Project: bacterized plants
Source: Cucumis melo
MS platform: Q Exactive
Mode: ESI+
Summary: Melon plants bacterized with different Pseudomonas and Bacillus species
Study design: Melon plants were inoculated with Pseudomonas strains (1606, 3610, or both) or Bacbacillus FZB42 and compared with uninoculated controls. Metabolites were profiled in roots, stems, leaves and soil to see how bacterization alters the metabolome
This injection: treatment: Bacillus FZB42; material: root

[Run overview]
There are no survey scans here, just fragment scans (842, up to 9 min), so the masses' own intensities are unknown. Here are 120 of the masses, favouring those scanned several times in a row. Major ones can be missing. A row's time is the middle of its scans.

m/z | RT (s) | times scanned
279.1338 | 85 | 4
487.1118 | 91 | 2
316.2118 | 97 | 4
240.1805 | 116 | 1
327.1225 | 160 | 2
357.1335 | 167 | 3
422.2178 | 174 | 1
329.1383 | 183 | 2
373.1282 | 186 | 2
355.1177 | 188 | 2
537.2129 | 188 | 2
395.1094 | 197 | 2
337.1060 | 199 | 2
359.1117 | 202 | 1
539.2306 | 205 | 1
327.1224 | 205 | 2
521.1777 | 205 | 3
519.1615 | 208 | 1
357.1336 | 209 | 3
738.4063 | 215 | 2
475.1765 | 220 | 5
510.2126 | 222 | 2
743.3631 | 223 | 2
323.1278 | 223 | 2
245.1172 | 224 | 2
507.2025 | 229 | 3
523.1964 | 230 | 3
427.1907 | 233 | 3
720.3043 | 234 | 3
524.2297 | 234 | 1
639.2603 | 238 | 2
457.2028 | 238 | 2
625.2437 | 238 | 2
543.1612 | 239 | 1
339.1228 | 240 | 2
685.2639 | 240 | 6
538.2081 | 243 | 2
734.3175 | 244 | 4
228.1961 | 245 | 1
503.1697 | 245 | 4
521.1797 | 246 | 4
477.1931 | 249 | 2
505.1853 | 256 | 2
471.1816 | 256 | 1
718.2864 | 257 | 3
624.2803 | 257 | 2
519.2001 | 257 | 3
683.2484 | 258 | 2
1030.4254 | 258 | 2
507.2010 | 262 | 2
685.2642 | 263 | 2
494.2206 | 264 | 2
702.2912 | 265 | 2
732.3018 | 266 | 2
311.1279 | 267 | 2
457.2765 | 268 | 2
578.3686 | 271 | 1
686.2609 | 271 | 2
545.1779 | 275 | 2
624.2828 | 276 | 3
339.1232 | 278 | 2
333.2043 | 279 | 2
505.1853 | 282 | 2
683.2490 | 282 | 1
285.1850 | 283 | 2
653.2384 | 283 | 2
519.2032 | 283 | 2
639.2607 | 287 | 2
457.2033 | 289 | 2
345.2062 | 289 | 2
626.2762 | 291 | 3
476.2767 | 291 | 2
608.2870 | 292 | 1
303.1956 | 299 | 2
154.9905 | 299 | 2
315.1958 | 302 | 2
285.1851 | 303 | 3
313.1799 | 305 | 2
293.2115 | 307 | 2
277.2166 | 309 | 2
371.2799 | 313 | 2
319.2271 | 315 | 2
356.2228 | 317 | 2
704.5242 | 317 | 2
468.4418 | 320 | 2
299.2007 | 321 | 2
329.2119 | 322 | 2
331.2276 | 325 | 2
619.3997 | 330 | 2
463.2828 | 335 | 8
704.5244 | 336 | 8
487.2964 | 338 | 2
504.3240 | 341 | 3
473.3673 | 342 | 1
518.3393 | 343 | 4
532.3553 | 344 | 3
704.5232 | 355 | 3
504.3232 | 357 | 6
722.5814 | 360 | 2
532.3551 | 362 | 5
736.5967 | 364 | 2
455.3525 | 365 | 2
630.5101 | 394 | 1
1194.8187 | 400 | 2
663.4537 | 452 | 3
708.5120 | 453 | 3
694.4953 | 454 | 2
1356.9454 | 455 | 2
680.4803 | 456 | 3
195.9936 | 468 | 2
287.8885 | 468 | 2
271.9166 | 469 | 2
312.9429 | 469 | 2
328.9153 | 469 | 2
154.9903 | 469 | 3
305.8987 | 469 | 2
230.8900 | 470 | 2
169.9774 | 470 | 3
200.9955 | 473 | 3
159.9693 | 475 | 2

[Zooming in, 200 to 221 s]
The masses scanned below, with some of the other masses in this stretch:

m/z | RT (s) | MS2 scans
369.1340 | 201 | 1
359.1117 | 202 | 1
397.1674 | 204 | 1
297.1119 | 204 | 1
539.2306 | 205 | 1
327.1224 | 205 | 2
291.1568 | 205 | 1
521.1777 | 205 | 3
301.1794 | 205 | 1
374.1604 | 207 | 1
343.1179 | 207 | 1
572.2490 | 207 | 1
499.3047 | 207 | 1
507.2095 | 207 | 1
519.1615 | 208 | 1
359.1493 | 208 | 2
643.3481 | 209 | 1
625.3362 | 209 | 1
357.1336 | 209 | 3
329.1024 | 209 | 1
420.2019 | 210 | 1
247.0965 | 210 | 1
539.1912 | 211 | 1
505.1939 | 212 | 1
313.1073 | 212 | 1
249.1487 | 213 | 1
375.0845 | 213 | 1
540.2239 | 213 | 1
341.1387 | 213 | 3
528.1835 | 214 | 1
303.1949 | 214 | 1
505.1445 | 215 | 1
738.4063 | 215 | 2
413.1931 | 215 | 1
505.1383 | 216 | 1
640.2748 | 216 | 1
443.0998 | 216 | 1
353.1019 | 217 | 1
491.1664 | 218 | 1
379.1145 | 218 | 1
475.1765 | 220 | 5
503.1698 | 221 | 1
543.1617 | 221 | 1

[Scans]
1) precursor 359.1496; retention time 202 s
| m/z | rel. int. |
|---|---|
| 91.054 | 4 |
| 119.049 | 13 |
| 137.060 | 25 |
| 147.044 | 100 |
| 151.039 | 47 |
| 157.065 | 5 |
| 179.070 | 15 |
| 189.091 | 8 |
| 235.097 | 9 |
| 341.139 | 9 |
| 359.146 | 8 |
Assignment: Likely formula C20H22O6 ([M+H]+, ion C20H23O6+). (p = 0.89).
Peak assignments: 359.146: C20H23O6+ (precursor) | 341.139: C20H21O5+ | 235.097: C13H15O4+ | 189.091: C12H13O2+ | 179.070: C10H11O3+ | 157.065: C11H9O+ | 151.039: C8H7O3+ | 147.044: C9H7O2+ | 137.060: C8H9O2+ | 119.049: C8H7O+ | 91.054: C7H7+
Candidates for C20H22O6 [M+H]+, with the chance of each: COc1cc(C(=O)C2COC(c3ccc(O)c(OC)c3)C2C)ccc1O 4% | COc1cc(CC2COCC2C(=O)c2ccc(O)c(OC)c2)ccc1O 4% | pinoresinol, COc1cc(C2OCC3C(c4ccc(O)c(OC)c4)OCC23)ccc1O 3% | other 89%

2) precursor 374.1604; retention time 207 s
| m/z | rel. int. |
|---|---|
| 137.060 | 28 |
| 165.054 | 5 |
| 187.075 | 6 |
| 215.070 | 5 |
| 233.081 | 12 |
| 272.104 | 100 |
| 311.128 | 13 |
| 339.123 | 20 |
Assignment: Best ion formula, uncertain: C20H24NO6+. (p = 0.79).
Peak assignments: 339.123: C20H19O5+ | 311.128: C19H19O4+ | 272.104: C16H16O4+• | 233.081: C13H13O4+ | 215.070: C13H11O3+ | 187.075: C12H11O2+ | 165.054: C9H9O3+ | 137.060: C8H9O2+

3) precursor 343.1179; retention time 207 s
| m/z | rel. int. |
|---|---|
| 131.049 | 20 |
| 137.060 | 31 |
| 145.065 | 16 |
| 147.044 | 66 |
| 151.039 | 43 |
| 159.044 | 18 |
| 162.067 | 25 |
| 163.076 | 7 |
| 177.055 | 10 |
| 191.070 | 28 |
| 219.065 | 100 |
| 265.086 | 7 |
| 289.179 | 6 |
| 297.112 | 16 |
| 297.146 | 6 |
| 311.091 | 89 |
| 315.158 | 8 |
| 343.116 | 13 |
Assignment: Ion formula C19H19O6+; adduct and structure open. (p = 0.99).
Peak assignments: 343.116: C19H19O6+ (precursor) | 311.091: C18H15O5+ | 297.112: C18H17O4+ | 265.086: C17H13O3+ | 219.065: C12H11O4+ | 191.070: C11H11O3+ | 177.055: C10H9O3+ | 163.076: C10H11O2+ | 162.067: C10H10O2+• | 159.044: C10H7O2+ | 151.039: C8H7O3+ | 147.044: C9H7O2+ | 145.065: C10H9O+ | 137.060: C8H9O2+ | 131.049: C9H7O+

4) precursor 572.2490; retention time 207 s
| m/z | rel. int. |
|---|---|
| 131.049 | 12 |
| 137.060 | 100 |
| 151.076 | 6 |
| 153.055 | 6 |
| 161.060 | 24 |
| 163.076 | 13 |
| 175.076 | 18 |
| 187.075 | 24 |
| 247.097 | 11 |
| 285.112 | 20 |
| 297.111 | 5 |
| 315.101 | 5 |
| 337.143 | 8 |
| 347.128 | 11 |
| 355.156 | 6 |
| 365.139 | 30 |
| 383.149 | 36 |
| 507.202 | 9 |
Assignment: Likely formula C30H34O10 ([M+NH4]+, ion C30H38NO10+). (p = 0.99).
Peak assignments: 507.202: C29H31O8+ | 383.149: C22H23O6+ | 365.139: C22H21O5+ | 347.128: C22H19O4+ | 337.143: C21H21O4+ | 285.112: C17H17O4+ | 247.097: C14H15O4+ | 187.075: C12H11O2+ | 175.076: C11H11O2+ | 163.076: C10H11O2+ | 161.060: C10H9O2+ | 153.055: C8H9O3+ | 151.076: C9H11O2+ | 137.060: C8H9O2+ | 131.049: C9H7O+

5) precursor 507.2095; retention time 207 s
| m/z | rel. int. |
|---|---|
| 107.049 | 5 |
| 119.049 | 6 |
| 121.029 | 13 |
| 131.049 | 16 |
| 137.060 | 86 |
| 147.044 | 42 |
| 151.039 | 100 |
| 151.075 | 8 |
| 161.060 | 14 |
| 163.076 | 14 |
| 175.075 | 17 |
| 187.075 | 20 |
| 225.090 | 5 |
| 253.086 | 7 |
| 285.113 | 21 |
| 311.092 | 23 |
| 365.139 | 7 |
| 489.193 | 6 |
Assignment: Low-mass fragments fit 107.049 C7H7O+. Candidate ion formulas, none certain: C23H31N4O9+, score 0.14.

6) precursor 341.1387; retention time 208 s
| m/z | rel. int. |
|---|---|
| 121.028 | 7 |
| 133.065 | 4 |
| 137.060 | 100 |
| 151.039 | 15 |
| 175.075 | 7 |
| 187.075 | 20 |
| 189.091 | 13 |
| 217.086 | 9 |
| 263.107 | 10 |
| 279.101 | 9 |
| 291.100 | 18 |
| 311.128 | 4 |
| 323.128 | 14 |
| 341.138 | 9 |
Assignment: Ion formula C20H21O5+; adduct and structure open. (p = 1.00).
Peak assignments: 341.138: C20H21O5+ (precursor) | 323.128: C20H19O4+ | 311.128: C19H19O4+ | 279.101: C18H15O3+ | 263.107: C18H15O2+ | 217.086: C13H13O3+ | 189.091: C12H13O2+ | 187.075: C12H11O2+ | 175.075: C11H11O2+ | 151.039: C8H7O3+ | 137.060: C8H9O2+ | 133.065: C9H9O+ | 121.028: C7H5O2+

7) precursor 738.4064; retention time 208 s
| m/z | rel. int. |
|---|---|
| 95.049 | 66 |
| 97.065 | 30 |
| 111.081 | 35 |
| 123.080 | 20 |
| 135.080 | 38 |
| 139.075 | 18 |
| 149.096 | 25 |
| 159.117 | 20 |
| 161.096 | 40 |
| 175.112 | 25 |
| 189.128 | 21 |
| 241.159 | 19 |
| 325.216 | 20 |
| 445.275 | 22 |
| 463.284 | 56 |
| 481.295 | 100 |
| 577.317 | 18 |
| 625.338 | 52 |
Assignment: Level 3: C38H56O13 | [M+NH4]+ | Cucurbitacin B 2-O-beta-D-glucoside or isomer | O=C1C(OC2OC(CO)C(O)C(O)C2O)CC2C(=CCC3C2(C)C(=O)CC2(C)C(C(C)(O)C(=O)C=CC(C)(C)OC(C)=O)C(O)CC32C)C1(C)C.
Peak assignments: 481.295: C30H41O5+ | 325.216: C22H29O2+ | 241.159: C17H21O+ | 189.128: C13H17O+ | 175.112: C12H15O+ | 161.096: C11H13O+ | 159.117: C12H15+ | 149.096: C10H13O+ | 139.075: C8H11O2+ | 135.080: C9H11O+ | 123.080: C8H11O+ | 111.081: C7H11O+ | 97.065: C6H9O+ | 95.049: C6H7O+

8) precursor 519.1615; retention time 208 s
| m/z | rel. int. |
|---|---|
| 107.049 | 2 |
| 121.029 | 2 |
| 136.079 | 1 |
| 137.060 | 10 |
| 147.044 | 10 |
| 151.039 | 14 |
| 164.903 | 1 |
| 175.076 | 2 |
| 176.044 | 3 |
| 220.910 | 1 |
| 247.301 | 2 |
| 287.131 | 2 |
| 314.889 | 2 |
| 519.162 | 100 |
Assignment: Candidate ion formulas, none certain: C24H27N2O11+, score 0.61. Assuming C24H27N2O11+: fragments: 175.076 C11H11O2+, 151.039 C8H7O3+, 147.044 C9H7O2+, 137.060 C8H9O2+, 121.029 C7H5O2+, 107.049 C7H7O+.

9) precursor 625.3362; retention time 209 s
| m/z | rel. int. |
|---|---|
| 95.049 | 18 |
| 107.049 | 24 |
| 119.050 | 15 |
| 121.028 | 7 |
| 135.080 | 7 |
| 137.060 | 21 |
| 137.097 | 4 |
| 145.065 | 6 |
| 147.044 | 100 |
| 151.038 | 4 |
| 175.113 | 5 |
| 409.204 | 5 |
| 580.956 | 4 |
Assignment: Best ion formula, uncertain: C36H49O9+. A better scan would help confirm this. (p = 0.84).
Peak assignments: 175.113: C12H15O+ | 151.038: C8H7O3+ | 147.044: C9H7O2+ | 145.065: C10H9O+ | 137.097: C9H13O+ | 137.060: C8H9O2+ | 135.080: C9H11O+ | 121.028: C7H5O2+ | 119.050: C8H7O+ | 107.049: C7H7O+ | 95.049: C6H7O+

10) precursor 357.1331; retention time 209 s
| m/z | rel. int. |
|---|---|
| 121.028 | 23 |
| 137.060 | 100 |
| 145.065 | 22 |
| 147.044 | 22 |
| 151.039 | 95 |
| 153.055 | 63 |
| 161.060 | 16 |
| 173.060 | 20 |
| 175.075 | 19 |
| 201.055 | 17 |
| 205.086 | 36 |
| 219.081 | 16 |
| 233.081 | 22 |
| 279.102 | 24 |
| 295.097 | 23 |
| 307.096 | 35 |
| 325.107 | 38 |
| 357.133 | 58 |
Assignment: Ion formula C20H21O6+; adduct and structure open. Possibly formed in the source. (p = 1.00).
Peak assignments: 357.133: C20H21O6+ (precursor) | 325.107: C19H17O5+ | 307.096: C19H15O4+ | 295.097: C18H15O4+ | 279.102: C18H15O3+ | 233.081: C13H13O4+ | 219.081: C16H11O+ | 205.086: C12H13O3+ | 201.055: C12H9O3+ | 175.075: C11H11O2+ | 173.060: C11H9O2+ | 161.060: C10H9O2+ | 153.055: C8H9O3+ | 151.039: C8H7O3+ | 147.044: C9H7O2+ | 145.065: C10H9O+ | 137.060: C8H9O2+ | 121.028: C7H5O2+

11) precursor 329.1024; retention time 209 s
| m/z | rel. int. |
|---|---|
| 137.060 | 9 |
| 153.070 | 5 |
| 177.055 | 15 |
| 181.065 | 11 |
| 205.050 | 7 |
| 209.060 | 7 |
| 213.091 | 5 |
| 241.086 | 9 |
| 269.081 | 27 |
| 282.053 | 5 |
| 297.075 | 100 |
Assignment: Ion formula C18H17O6+; adduct and structure open. (p = 0.99).
Peak assignments: 297.075: C17H13O5+ | 269.081: C16H13O4+ | 241.086: C15H13O3+ | 213.091: C14H13O2+ | 209.060: C14H9O2+ | 205.050: C11H9O4+ | 181.065: C13H9O+ | 177.055: C10H9O3+ | 153.070: C12H9+ | 137.060: C8H9O2+

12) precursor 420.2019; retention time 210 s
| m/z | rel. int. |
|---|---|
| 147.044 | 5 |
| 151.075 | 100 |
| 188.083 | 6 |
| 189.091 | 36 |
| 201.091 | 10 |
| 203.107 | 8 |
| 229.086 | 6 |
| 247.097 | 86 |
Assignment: Likely formula C22H26O7 ([M+NH4]+, ion C22H30NO7+). (p = 0.99).
Peak assignments: 247.097: C14H15O4+ | 229.086: C14H13O3+ | 203.107: C13H15O2+ | 201.091: C13H13O2+ | 189.091: C12H13O2+ | 151.075: C9H11O2+ | 147.044: C9H7O2+
Candidates for C22H26O7 [M+NH4]+, with the chance of each: Tupichilignan A, COc1ccc(CC2C(=O)OCC2C(O)c2ccc(OC)c(OC)c2)cc1OC 16% | Methyltrachelogenin, COc1ccc(CC2COC(=O)C2(O)Cc2ccc(OC)c(OC)c2)cc1OC 8% | other 76%

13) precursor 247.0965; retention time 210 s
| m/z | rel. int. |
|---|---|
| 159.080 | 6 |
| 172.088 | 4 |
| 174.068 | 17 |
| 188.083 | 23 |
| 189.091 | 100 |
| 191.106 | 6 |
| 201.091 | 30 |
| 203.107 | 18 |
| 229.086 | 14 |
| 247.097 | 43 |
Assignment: Ion formula C14H15O4+; adduct and structure open. (p = 1.00).
Peak assignments: 247.097: C14H15O4+ (precursor) | 229.086: C14H13O3+ | 203.107: C13H15O2+ | 201.091: C13H13O2+ | 191.106: C12H15O2+ | 189.091: C12H13O2+ | 188.083: C12H12O2+• | 174.068: C11H10O2+• | 159.080: C11H11O+

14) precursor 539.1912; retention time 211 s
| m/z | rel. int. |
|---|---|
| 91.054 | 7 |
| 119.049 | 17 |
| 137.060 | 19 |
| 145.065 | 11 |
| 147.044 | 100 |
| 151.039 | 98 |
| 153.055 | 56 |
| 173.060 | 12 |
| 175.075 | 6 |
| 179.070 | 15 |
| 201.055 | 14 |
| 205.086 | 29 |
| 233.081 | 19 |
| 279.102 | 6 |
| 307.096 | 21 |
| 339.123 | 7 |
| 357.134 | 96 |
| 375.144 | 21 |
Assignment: Likely formula C29H30O10 ([M+H]+, ion C29H31O10+). (p = 0.74).
Peak assignments: 375.144: C20H23O7+ | 357.134: C20H21O6+ | 339.123: C20H19O5+ | 307.096: C19H15O4+ | 279.102: C18H15O3+ | 233.081: C13H13O4+ | 205.086: C12H13O3+ | 201.055: C12H9O3+ | 179.070: C10H11O3+ | 175.075: C11H11O2+ | 173.060: C11H9O2+ | 153.055: C8H9O3+ | 151.039: C8H7O3+ | 147.044: C9H7O2+ | 145.065: C10H9O+ | 137.060: C8H9O2+ | 119.049: C8H7O+ | 91.054: C7H7+

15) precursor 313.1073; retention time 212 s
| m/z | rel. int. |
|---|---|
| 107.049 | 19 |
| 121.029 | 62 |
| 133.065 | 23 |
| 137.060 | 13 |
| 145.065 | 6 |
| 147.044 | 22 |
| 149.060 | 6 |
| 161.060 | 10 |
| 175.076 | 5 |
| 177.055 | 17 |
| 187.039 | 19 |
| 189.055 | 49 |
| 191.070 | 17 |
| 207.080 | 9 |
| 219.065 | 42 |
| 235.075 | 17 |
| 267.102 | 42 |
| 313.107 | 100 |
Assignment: Ion formula C18H17O5+; adduct and structure open. (p = 1.00).
Peak assignments: 313.107: C18H17O5+ (precursor) | 267.102: C17H15O3+ | 235.075: C16H11O2+ | 219.065: C12H11O4+ | 207.080: C15H11O+ | 191.070: C11H11O3+ | 189.055: C11H9O3+ | 187.039: C11H7O3+ | 177.055: C10H9O3+ | 175.076: C11H11O2+ | 161.060: C10H9O2+ | 149.060: C9H9O2+ | 147.044: C9H7O2+ | 145.065: C10H9O+ | 137.060: C8H9O2+ | 133.065: C9H9O+ | 121.029: C7H5O2+ | 107.049: C7H7O+

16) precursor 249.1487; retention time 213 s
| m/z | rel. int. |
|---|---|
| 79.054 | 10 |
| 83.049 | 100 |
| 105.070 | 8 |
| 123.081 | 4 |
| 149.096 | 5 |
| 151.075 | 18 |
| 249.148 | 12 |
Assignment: Ion formula C15H21O3+; adduct and structure open. (p = 1.00).
Peak assignments: 249.148: C15H21O3+ (precursor) | 151.075: C9H11O2+ | 149.096: C10H13O+ | 123.081: C8H11O+ | 105.070: C8H9+ | 83.049: C5H7O+ | 79.054: C6H7+

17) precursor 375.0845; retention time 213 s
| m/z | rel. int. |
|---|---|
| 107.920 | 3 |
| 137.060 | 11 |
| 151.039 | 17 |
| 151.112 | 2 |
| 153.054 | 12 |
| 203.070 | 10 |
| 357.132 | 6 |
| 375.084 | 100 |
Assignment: Best ion formula, uncertain: C20H16NaO6+. (p = 0.51).
Peak assignments: 375.084: C20H16NaO6+ (precursor) | 203.070: C12H11O3+ | 153.054: C8H9O3+ | 151.039: C8H7O3+ | 137.060: C8H9O2+

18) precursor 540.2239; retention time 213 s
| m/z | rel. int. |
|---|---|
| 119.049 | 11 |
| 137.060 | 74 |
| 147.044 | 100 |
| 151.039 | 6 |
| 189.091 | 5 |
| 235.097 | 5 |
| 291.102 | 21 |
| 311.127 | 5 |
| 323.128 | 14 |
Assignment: Best ion formula, uncertain: C29H34NO9+. (p = 0.57).
Peak assignments: 323.128: C20H19O4+ | 311.127: C19H19O4+ | 291.102: C19H15O3+ | 235.097: C13H15O4+ | 189.091: C12H13O2+ | 151.039: C8H7O3+ | 147.044: C9H7O2+ | 137.060: C8H9O2+ | 119.049: C8H7O+

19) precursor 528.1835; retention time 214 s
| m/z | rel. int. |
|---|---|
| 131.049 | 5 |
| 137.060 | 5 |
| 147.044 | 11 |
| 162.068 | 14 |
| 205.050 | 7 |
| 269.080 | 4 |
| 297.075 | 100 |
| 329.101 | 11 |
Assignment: Candidate ion formulas, none certain: C25H31NNaO10+, score 0.25.

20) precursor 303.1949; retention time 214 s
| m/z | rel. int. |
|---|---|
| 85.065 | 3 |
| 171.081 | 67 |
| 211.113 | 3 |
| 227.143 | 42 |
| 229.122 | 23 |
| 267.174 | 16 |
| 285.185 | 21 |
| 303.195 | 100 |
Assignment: Ion formula C19H27O3+; adduct and structure open. (p = 1.00).
Peak assignments: 303.195: C19H27O3+ (precursor) | 285.185: C19H25O2+ | 267.174: C19H23O+ | 229.122: C15H17O2+ | 227.143: C16H19O+ | 171.081: C12H11O+ | 85.065: C5H9O+

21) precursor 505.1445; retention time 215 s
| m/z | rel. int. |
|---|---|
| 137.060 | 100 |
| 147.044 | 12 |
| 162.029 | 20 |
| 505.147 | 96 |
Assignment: Unassigned.

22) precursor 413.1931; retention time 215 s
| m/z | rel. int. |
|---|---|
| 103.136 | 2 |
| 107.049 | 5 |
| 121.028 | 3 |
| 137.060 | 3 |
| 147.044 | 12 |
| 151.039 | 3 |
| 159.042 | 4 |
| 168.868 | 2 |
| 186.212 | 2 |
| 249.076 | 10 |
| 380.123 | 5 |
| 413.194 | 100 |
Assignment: Best ion formula, uncertain: C22H30NaO6+. (p = 0.51).
Peak assignments: 413.194: C22H30NaO6+ (precursor) | 249.076: C13H13O5+ | 159.042: C8H8NaO2+ | 151.039: C8H7O3+ | 147.044: C9H7O2+ | 137.060: C8H9O2+ | 121.028: C7H5O2+ | 107.049: C7H7O+

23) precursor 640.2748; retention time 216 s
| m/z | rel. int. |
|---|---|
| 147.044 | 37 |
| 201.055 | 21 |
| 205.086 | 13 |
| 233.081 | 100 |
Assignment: Candidate ion formulas, none certain: C34H42NO11+, score 0.33.

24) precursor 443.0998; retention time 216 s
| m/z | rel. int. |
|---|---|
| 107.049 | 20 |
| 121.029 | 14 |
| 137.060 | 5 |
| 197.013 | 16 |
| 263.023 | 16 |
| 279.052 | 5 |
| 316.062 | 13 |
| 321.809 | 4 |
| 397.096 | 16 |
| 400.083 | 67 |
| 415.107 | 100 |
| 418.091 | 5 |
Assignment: Candidate ion formulas, none certain: C19H23O10S+, score 0.56; C18H20N4NaO6S+, score 0.10. The first would be C19H22O10S as [M+H]+. Assuming C19H23O10S+: fragment formulas: 415.107 C18H23O9S+, 397.096 C18H21O8S+, 279.052 C10H15O7S+, 263.023 C9H11O7S+, 197.013 C5H9O6S+, 137.060 C8H9O2+, 121.029 C7H5O2+, 107.049 C7H7O+.

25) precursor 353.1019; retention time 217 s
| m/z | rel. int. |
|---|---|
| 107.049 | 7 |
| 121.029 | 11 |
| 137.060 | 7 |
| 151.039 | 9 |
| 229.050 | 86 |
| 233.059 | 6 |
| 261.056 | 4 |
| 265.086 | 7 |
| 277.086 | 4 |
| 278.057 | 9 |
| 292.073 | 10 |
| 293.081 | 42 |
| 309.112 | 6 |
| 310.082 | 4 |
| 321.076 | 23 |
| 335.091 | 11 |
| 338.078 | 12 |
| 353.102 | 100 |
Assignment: Likely formula C20H16O6 ([M+H]+, ion C20H17O6+). (p = 0.84).
Peak assignments: 353.102: C20H17O6+ (precursor) | 338.078: C19H14O6+• | 335.091: C20H15O5+ | 321.076: C19H13O5+ | 309.112: C19H17O4+ | 293.081: C18H13O4+ | 292.073: C18H12O4+• | 278.057: C17H10O4+• | 277.086: C18H13O3+ | 265.086: C17H13O3+ | 261.056: C17H9O3+ | 229.050: C13H9O4+ | 151.039: C8H7O3+ | 137.060: C8H9O2+ | 121.029: C7H5O2+ | 107.049: C7H7O+
Candidates for C20H16O6 [M+H]+, with the chance of each: COC1=C(c2ccc(OC)cc2O)C(=O)C=C(c2ccc(O)cc2)C1=O (in silico) 9% | COc1cc(C2=CC(=O)C=C(c3ccc(O)c(OC)c3)C2=O)ccc1O 6% | other 85%

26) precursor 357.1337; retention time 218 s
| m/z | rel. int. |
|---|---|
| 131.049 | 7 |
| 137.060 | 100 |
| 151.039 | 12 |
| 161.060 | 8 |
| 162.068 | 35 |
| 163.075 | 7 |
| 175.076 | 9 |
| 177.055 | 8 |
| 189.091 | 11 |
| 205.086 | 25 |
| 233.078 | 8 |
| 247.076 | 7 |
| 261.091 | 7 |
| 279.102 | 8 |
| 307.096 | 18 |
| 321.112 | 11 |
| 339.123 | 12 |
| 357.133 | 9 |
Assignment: Ion formula C20H21O6+; adduct and structure open. (p = 1.00).
Peak assignments: 357.133: C20H21O6+ (precursor) | 339.123: C20H19O5+ | 321.112: C20H17O4+ | 307.096: C19H15O4+ | 279.102: C18H15O3+ | 261.091: C18H13O2+ | 247.076: C17H11O2+ | 205.086: C12H13O3+ | 189.091: C12H13O2+ | 177.055: C10H9O3+ | 175.076: C11H11O2+ | 163.075: C10H11O2+ | 162.068: C10H10O2+• | 161.060: C10H9O2+ | 151.039: C8H7O3+ | 137.060: C8H9O2+ | 131.049: C9H7O+

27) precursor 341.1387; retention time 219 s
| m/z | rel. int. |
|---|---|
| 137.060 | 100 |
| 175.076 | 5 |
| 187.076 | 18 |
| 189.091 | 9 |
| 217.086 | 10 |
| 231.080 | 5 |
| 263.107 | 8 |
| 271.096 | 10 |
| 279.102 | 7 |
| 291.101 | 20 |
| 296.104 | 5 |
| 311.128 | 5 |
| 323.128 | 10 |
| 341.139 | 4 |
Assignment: Ion formula C20H21O5+; adduct and structure open. (p = 1.00).
Peak assignments: 341.139: C20H21O5+ (precursor) | 323.128: C20H19O4+ | 311.128: C19H19O4+ | 291.101: C19H15O3+ | 279.102: C18H15O3+ | 271.096: C16H15O4+ | 263.107: C18H15O2+ | 231.080: C17H11O+ | 217.086: C13H13O3+ | 189.091: C12H13O2+ | 187.076: C12H11O2+ | 175.076: C11H11O2+ | 137.060: C8H9O2+

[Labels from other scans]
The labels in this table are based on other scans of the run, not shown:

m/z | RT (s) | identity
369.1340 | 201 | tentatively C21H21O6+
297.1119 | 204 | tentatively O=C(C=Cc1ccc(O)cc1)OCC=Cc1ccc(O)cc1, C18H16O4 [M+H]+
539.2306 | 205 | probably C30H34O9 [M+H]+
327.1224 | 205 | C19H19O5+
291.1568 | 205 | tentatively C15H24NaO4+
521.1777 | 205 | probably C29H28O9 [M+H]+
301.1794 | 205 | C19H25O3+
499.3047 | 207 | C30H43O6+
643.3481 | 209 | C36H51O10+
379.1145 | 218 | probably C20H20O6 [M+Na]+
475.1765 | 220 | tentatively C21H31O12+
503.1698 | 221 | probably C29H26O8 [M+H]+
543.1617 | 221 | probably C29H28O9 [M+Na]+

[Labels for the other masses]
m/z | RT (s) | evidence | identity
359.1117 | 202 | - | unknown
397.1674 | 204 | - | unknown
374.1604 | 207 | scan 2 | tentatively C20H24NO6+
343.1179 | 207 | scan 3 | C19H19O6+
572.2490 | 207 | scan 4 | probably C30H34O10 [M+NH4]+
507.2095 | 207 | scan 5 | unknown
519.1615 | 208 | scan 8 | unknown
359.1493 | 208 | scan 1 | probably C20H22O6 [M+H]+
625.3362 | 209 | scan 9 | tentatively C36H49O9+
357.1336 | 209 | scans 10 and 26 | C20H21O6+
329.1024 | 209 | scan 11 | C18H17O6+
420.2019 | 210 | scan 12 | probably C22H26O7 [M+NH4]+
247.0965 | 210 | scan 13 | C14H15O4+
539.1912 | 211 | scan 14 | probably C29H30O10 [M+H]+
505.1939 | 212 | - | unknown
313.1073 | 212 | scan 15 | C18H17O5+
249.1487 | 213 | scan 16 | C15H21O3+
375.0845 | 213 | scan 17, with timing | probably [M+Na]+ of the molecule that gives 353.1019 (C20H16O6)
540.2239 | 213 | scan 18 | tentatively C29H34NO9+
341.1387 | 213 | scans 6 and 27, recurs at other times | C20H21O5+ (perhaps background, or a peak's tail)
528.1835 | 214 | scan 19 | unknown
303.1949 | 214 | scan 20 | C19H27O3+
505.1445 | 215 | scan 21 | unknown
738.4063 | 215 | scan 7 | tentatively Cucurbitacin B 2-O-beta-D-glucoside or an isomer, C38H56O13 [M+NH4]+
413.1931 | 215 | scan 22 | tentatively C22H30NaO6+
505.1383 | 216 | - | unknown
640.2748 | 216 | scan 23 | unknown
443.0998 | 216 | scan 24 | unknown
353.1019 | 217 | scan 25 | probably C20H16O6 [M+H]+
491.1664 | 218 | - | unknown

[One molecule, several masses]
- At 217 s, 2 masses probably come from one molecule, C20H16O6: 353.1019 [M+H]+ and 375.0845 [M+Na]+.